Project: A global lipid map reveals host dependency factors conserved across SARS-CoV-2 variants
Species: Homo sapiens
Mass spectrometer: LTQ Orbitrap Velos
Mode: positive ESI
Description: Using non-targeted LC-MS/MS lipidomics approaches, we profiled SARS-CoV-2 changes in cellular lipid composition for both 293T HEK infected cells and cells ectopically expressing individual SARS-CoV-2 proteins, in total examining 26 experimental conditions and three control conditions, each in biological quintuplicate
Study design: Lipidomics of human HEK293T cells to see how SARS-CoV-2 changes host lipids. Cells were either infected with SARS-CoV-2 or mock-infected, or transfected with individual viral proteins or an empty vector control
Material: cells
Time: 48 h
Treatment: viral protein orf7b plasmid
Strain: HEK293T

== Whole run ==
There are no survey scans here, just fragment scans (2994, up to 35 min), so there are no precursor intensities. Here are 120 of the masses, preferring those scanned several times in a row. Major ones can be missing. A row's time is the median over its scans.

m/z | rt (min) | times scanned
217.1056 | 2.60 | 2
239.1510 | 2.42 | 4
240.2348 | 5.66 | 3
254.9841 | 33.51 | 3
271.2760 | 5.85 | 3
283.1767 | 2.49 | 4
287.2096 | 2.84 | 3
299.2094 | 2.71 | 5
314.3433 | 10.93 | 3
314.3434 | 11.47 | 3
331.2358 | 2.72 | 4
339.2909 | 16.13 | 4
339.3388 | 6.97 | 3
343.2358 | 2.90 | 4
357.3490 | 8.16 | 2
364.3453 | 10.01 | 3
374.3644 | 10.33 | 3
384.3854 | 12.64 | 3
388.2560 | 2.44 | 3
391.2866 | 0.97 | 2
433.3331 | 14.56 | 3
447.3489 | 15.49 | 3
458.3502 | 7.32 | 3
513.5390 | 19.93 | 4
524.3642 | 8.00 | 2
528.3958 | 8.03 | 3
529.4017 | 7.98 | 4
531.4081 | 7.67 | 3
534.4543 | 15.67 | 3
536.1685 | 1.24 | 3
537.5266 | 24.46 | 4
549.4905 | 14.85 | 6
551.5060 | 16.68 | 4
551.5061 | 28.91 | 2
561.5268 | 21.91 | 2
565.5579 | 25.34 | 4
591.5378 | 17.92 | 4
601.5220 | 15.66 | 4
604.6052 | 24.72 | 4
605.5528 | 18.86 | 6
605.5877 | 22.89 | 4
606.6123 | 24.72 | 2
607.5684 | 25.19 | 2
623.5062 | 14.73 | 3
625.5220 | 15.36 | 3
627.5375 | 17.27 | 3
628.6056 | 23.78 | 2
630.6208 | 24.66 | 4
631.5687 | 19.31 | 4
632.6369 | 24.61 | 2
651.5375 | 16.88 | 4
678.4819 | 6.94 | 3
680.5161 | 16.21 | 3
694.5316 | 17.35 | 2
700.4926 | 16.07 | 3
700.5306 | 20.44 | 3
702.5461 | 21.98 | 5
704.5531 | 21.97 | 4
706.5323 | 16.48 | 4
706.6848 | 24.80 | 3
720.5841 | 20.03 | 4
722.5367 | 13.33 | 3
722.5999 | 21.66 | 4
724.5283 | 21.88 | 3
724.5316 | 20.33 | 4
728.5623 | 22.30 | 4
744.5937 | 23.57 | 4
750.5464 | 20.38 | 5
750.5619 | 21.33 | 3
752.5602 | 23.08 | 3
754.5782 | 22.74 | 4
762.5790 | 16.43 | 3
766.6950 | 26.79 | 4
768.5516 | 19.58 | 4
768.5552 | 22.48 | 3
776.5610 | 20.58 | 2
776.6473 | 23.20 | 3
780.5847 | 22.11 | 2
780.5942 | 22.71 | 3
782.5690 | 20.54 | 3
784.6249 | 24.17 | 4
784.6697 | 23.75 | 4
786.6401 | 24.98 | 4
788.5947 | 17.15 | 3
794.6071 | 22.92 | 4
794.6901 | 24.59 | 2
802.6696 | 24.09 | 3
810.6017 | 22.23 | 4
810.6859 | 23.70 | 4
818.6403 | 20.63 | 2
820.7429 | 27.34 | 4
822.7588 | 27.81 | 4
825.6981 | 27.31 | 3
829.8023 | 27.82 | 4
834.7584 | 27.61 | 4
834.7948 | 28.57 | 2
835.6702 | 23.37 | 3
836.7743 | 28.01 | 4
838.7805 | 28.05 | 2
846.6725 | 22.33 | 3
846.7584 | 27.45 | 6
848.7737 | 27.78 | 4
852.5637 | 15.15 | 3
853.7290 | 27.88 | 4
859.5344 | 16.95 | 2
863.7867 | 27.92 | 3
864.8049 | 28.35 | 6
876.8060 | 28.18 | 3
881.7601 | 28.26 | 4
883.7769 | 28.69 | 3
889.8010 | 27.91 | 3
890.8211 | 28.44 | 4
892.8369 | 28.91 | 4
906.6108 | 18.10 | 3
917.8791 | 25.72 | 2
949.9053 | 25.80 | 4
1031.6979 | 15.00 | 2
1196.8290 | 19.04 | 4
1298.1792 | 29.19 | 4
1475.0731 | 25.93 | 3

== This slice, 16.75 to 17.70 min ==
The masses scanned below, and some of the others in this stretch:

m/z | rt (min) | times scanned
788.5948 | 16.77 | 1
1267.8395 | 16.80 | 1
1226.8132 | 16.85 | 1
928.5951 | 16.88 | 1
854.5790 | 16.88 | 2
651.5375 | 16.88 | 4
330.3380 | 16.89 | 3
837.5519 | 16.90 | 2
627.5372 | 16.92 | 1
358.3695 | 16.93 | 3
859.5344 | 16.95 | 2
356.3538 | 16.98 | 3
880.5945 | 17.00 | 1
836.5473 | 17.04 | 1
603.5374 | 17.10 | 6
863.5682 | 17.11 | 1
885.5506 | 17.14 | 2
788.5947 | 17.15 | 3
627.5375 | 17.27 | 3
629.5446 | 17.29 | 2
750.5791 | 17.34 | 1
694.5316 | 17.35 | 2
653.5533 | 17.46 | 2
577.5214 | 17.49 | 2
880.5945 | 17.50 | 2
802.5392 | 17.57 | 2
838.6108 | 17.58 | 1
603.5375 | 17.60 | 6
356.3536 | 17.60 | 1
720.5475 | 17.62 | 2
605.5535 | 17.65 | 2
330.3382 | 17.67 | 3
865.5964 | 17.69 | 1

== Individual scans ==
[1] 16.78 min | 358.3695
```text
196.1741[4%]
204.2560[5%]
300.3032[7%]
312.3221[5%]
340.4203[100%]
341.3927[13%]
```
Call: Tentative composition C22H48NO2+. Some main peaks are unassigned, so the spectrum may be mixed.

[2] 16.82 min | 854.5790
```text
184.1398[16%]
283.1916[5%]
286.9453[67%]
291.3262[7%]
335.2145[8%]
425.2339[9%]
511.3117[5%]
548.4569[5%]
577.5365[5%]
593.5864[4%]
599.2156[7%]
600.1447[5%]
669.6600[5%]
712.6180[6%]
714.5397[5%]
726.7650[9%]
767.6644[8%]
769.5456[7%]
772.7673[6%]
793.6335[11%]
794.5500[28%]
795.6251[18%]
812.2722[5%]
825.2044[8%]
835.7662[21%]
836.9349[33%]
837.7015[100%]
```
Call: Tentative composition C43H85NO13P+. Some main peaks are unassigned, so the spectrum may be mixed.

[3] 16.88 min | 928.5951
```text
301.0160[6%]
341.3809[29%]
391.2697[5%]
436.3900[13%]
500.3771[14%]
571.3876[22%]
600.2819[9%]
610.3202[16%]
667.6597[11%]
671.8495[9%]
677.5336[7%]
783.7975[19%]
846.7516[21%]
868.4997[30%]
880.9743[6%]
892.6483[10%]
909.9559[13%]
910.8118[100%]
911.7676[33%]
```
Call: Tentative composition C49H87NO13P+.

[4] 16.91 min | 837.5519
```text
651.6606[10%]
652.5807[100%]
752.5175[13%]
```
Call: Tentative composition C43H82O13P+. Another ion of the same compound would help confirm this.

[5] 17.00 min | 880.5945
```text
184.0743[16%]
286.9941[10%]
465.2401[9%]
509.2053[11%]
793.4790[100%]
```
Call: Tentative composition C45H87NO13P+. A better scan would help confirm this.

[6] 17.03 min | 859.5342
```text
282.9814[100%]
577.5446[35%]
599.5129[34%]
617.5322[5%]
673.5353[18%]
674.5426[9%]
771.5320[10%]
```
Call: Tentative composition C43H81NaO13P+. A better scan would help confirm this.

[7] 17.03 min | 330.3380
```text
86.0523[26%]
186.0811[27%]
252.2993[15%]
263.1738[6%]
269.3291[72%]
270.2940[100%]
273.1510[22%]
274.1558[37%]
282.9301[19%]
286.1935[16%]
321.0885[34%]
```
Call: The ion is C20H44NO2+.

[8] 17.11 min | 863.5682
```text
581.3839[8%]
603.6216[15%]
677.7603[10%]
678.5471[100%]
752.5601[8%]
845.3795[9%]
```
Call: Likely the lipid PI 36:2 (C45H83O13P, [M+H]+). Another ion of the same compound would help confirm this.
Annotated peaks: m/z 581.3839 C29H58O9P+; m/z 678.5471 C41H74O7+•

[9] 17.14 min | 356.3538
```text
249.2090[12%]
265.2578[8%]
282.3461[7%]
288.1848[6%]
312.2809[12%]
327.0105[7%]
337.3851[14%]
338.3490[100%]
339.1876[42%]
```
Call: The ion is C22H46NO2+. Some main peaks are unassigned, so the spectrum may be mixed.

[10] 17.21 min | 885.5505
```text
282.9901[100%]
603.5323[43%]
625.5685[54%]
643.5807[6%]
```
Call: Appears at about the same time as scan 8, and together they fit one molecule, C45H83O13P, as [M+H]+ there and [M+Na]+ here. That would make the ion C45H83NaO13P+.

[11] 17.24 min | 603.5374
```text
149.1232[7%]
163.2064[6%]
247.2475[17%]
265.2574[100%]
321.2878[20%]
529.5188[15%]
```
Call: The ion is C39H71O4+. A better scan would help confirm this. Some main peaks are unassigned, so the spectrum may be mixed.

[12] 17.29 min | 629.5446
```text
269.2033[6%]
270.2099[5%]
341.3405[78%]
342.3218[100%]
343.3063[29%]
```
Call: Tentative composition C41H71O4+. What was isolated is the M+2 isotope of that ion.

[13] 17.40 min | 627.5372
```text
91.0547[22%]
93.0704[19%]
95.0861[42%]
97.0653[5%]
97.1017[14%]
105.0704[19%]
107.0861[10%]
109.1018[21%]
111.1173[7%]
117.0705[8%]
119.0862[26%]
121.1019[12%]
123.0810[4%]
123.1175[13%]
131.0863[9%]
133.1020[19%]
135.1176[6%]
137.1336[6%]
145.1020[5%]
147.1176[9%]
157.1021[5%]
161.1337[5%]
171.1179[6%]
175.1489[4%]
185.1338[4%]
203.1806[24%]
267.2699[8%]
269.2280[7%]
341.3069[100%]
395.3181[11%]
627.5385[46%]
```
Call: Tentative composition C41H71O4+.
Annotated peaks: m/z 91.0547 C7H7+; m/z 93.0704 C7H9+; m/z 95.0861 C7H11+; m/z 97.0653 C6H9O+; m/z 97.1017 C7H13+; m/z 105.0704 C8H9+; m/z 107.0861 C8H11+; m/z 109.1018 C8H13+; m/z 111.1173 C8H15+; m/z 117.0705 C9H9+; m/z 119.0862 C9H11+; m/z 121.1019 C9H13+; m/z 123.0810 C8H11O+; m/z 123.1175 C9H15+; m/z 131.0863 C10H11+; m/z 133.1020 C10H13+; m/z 135.1176 C10H15+; m/z 137.1336 C10H17+; m/z 145.1020 C11H13+; m/z 147.1176 C11H15+; m/z 157.1021 C12H13+; m/z 161.1337 C12H17+; m/z 171.1179 C13H15+; m/z 175.1489 C13H19+; m/z 185.1338 C14H17+; m/z 203.1806 C15H23+; m/z 267.2699 C18H35O+; m/z 269.2280 C20H29+; m/z 341.3069 C21H41O3+; m/z 395.3181 C24H43O4+; m/z 627.5385 precursor

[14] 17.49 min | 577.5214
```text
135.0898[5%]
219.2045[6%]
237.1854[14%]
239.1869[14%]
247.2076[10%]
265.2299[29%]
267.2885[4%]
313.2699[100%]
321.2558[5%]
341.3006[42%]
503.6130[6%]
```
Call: Tentative composition C37H69O4+. Some main peaks are unassigned, so the spectrum may be mixed.

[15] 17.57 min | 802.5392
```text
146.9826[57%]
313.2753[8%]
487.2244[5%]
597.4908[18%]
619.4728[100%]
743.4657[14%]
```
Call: Likely formula C44H78NO8P ([M+Na]+, ion C44H78NNaO8P+). Likely class: Glycerophospholipids.
Annotated peaks: m/z 146.9826 C2H5NaO4P+; m/z 313.2753 C19H37O3+; m/z 487.2244 C25H37NaO6P+; m/z 597.4908 C39H65O4+; m/z 743.4657 C41H69NaO8P+ loss of C3H9N

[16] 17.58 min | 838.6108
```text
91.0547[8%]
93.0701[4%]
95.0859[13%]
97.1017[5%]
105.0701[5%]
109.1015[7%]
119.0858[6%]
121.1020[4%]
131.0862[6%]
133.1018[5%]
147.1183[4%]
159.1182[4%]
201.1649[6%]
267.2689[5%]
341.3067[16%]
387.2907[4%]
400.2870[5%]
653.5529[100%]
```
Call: Low-mass fragments fit 133.1018 C10H13+, 131.0862 C10H11+, 119.0858 C9H11+, 109.1015 C8H13+, 97.1017 C7H13+, 95.0859 C7H11+, 91.0547 C7H7+.

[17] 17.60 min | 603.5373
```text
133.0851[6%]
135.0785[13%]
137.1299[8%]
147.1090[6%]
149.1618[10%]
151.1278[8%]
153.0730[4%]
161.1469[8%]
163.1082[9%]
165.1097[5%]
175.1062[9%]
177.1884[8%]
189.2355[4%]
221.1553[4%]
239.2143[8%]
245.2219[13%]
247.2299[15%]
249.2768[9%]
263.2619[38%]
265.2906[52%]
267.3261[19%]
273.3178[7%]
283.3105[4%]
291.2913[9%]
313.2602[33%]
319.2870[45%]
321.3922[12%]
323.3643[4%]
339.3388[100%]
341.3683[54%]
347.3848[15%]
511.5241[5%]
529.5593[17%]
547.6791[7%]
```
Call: Tentative composition C39H71O4+. Some main peaks are unassigned, so the spectrum may be mixed.

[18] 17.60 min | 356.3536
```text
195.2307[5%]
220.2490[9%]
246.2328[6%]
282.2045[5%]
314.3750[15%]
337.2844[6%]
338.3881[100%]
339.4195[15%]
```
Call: Tentative composition C22H46NO2+. A better scan would help confirm this. Some main peaks are unassigned, so the spectrum may be mixed.

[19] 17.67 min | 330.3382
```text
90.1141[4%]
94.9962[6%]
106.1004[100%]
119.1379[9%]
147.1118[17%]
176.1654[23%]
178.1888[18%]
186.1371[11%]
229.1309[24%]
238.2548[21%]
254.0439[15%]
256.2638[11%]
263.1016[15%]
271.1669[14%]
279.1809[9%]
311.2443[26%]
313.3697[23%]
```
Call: The ion is C20H44NO2+. Some main peaks are unassigned, so the spectrum may be mixed.

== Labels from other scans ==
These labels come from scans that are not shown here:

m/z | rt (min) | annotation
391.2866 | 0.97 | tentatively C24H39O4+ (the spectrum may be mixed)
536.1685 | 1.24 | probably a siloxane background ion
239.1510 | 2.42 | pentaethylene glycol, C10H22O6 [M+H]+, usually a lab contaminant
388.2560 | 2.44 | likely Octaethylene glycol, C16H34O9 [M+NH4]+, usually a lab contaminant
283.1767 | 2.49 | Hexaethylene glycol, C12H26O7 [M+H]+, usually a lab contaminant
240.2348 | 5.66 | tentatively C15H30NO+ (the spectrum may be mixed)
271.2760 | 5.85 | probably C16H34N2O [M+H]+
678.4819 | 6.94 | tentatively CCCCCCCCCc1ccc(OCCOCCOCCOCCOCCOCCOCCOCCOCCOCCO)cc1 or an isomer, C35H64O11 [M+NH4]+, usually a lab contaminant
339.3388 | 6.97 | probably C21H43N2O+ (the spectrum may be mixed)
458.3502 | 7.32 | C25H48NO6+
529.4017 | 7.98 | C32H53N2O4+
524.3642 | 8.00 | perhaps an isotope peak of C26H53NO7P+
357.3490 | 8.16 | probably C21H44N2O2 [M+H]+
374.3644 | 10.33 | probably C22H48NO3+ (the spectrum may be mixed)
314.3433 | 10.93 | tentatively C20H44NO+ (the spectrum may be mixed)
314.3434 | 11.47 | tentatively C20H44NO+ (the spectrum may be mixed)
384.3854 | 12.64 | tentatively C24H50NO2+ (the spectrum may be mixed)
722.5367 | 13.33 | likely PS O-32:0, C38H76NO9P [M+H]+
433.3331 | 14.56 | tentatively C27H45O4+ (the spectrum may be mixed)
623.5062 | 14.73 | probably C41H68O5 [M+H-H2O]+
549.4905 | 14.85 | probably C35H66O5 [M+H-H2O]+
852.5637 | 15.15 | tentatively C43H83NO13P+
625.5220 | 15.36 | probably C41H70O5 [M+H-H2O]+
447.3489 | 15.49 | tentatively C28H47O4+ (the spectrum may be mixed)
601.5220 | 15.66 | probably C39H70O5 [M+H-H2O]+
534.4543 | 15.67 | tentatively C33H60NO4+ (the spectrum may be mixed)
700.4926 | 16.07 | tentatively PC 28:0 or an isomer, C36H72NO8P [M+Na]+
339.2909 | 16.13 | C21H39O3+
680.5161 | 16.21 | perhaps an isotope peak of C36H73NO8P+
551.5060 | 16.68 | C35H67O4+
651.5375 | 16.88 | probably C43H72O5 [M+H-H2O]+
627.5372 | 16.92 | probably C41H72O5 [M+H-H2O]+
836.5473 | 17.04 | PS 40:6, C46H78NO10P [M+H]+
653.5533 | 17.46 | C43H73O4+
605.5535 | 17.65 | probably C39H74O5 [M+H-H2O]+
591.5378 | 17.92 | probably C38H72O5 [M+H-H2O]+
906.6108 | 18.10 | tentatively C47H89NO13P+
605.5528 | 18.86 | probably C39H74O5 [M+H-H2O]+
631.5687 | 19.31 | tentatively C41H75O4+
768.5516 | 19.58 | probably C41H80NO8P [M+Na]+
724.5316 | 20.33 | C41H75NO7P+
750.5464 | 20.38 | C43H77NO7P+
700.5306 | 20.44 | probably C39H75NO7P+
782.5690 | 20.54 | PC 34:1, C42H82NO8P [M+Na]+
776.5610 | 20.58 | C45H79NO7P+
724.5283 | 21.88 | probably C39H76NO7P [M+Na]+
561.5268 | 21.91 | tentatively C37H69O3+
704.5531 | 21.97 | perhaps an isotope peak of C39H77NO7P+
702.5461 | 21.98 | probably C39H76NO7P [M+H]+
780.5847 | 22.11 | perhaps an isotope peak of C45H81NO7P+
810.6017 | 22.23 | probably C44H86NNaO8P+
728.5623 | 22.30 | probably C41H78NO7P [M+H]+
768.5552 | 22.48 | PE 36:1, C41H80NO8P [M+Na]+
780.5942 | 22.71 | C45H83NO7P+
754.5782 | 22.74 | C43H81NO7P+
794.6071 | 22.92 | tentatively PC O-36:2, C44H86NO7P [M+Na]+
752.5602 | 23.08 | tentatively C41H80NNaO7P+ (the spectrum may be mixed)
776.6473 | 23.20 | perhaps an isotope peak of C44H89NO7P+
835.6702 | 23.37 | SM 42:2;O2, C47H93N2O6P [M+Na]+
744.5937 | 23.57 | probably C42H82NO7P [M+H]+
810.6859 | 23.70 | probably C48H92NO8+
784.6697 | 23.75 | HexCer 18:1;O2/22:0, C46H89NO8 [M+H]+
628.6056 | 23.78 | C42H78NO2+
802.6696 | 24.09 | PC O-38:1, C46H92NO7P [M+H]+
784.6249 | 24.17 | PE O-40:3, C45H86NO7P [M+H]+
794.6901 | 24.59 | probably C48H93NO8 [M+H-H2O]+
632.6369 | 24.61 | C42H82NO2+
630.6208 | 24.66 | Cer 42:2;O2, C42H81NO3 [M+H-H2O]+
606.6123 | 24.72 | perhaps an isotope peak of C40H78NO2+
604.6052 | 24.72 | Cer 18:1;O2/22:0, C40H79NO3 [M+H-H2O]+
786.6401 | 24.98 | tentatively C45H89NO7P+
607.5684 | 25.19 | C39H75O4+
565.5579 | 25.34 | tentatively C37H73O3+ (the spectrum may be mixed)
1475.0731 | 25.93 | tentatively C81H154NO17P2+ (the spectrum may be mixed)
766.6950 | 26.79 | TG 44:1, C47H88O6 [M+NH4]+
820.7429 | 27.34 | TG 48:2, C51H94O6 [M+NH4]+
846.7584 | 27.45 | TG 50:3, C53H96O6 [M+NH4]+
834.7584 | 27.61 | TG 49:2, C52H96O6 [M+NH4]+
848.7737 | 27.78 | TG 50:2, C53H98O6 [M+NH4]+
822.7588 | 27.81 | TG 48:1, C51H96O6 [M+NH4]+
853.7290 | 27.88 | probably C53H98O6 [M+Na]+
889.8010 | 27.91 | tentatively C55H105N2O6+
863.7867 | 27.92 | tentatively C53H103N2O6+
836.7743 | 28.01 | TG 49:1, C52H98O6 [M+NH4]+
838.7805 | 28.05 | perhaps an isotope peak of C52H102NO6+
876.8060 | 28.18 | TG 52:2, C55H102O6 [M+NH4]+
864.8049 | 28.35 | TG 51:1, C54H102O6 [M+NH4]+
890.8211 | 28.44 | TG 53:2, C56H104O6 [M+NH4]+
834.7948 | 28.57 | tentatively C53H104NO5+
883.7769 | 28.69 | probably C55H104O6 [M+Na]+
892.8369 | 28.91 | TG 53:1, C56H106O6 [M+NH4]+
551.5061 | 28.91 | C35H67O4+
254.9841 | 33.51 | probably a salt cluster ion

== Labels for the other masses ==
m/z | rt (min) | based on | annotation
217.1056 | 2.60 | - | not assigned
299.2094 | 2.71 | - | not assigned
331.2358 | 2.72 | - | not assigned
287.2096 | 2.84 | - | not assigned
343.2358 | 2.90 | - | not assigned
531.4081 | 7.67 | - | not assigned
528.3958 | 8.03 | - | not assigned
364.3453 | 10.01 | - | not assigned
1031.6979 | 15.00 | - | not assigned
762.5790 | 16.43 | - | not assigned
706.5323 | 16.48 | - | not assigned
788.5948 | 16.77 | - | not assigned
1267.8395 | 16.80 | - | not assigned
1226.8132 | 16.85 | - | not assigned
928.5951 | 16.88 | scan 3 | tentatively C49H87NO13P+
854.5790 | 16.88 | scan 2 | tentatively C43H85NO13P+ (the spectrum may be mixed)
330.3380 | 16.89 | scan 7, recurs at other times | probably C20H44NO2+ (perhaps background, or a peak's tail)
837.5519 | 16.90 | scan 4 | tentatively C43H82O13P+
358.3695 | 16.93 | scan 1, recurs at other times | tentatively C22H48NO2+ (the spectrum may be mixed) (perhaps background, or a peak's tail)
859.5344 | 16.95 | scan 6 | tentatively C43H81NaO13P+
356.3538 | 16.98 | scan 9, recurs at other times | probably C22H46NO2+ (the spectrum may be mixed) (perhaps background, or a peak's tail)
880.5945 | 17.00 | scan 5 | tentatively C45H87NO13P+
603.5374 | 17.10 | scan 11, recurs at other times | probably C39H71O4+ (the spectrum may be mixed) (perhaps background, or a peak's tail)
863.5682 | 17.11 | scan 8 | likely PI 36:2, C45H83O13P [M+H]+
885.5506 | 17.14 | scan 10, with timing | probably [M+Na]+ of the molecule that gives 863.5682 (likely PI 36:2)
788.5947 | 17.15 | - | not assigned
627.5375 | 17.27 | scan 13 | tentatively C41H71O4+
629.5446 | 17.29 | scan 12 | perhaps an isotope peak of C41H71O4+
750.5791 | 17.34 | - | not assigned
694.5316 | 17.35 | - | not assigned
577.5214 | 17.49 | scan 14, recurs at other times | tentatively C37H69O4+ (the spectrum may be mixed) (perhaps background, or a peak's tail)
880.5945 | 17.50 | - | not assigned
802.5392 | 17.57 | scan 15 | probably C44H78NO8P [M+Na]+
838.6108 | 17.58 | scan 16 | not assigned
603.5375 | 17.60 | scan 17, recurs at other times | tentatively C39H71O4+ (the spectrum may be mixed) (perhaps background, or a peak's tail)
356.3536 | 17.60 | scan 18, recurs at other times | tentatively C22H46NO2+ (the spectrum may be mixed) (perhaps background, or a peak's tail)
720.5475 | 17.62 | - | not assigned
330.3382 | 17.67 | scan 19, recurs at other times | probably C20H44NO2+ (the spectrum may be mixed) (perhaps background, or a peak's tail)
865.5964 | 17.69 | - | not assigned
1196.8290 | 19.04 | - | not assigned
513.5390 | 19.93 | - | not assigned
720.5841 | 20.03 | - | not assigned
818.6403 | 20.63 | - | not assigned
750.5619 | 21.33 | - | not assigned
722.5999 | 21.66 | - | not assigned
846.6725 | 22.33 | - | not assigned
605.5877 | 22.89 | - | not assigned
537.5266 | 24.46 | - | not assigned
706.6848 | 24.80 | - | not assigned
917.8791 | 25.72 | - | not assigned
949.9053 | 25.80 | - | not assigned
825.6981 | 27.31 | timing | probably [M+Na]+ of the molecule that gives 820.7429 (TG 48:2)
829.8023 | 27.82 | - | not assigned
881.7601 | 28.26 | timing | probably [M+Na]+ of the molecule that gives 876.8060 (TG 52:2)
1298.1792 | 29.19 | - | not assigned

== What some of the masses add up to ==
- At 17.11 min, 2 masses probably come from one molecule, likely PI 36:2 (C45H83O13P): 863.5682 [M+H]+ and 885.5506 [M+Na]+.
- At 27.34 min, 2 masses probably come from one molecule, TG 48:2 (C51H94O6): 820.7429 [M+NH4]+ and 825.6981 [M+Na]+.
- At 28.18 min, 2 masses probably come from one molecule, TG 52:2 (C55H102O6): 876.8060 [M+NH4]+ and 881.7601 [M+Na]+.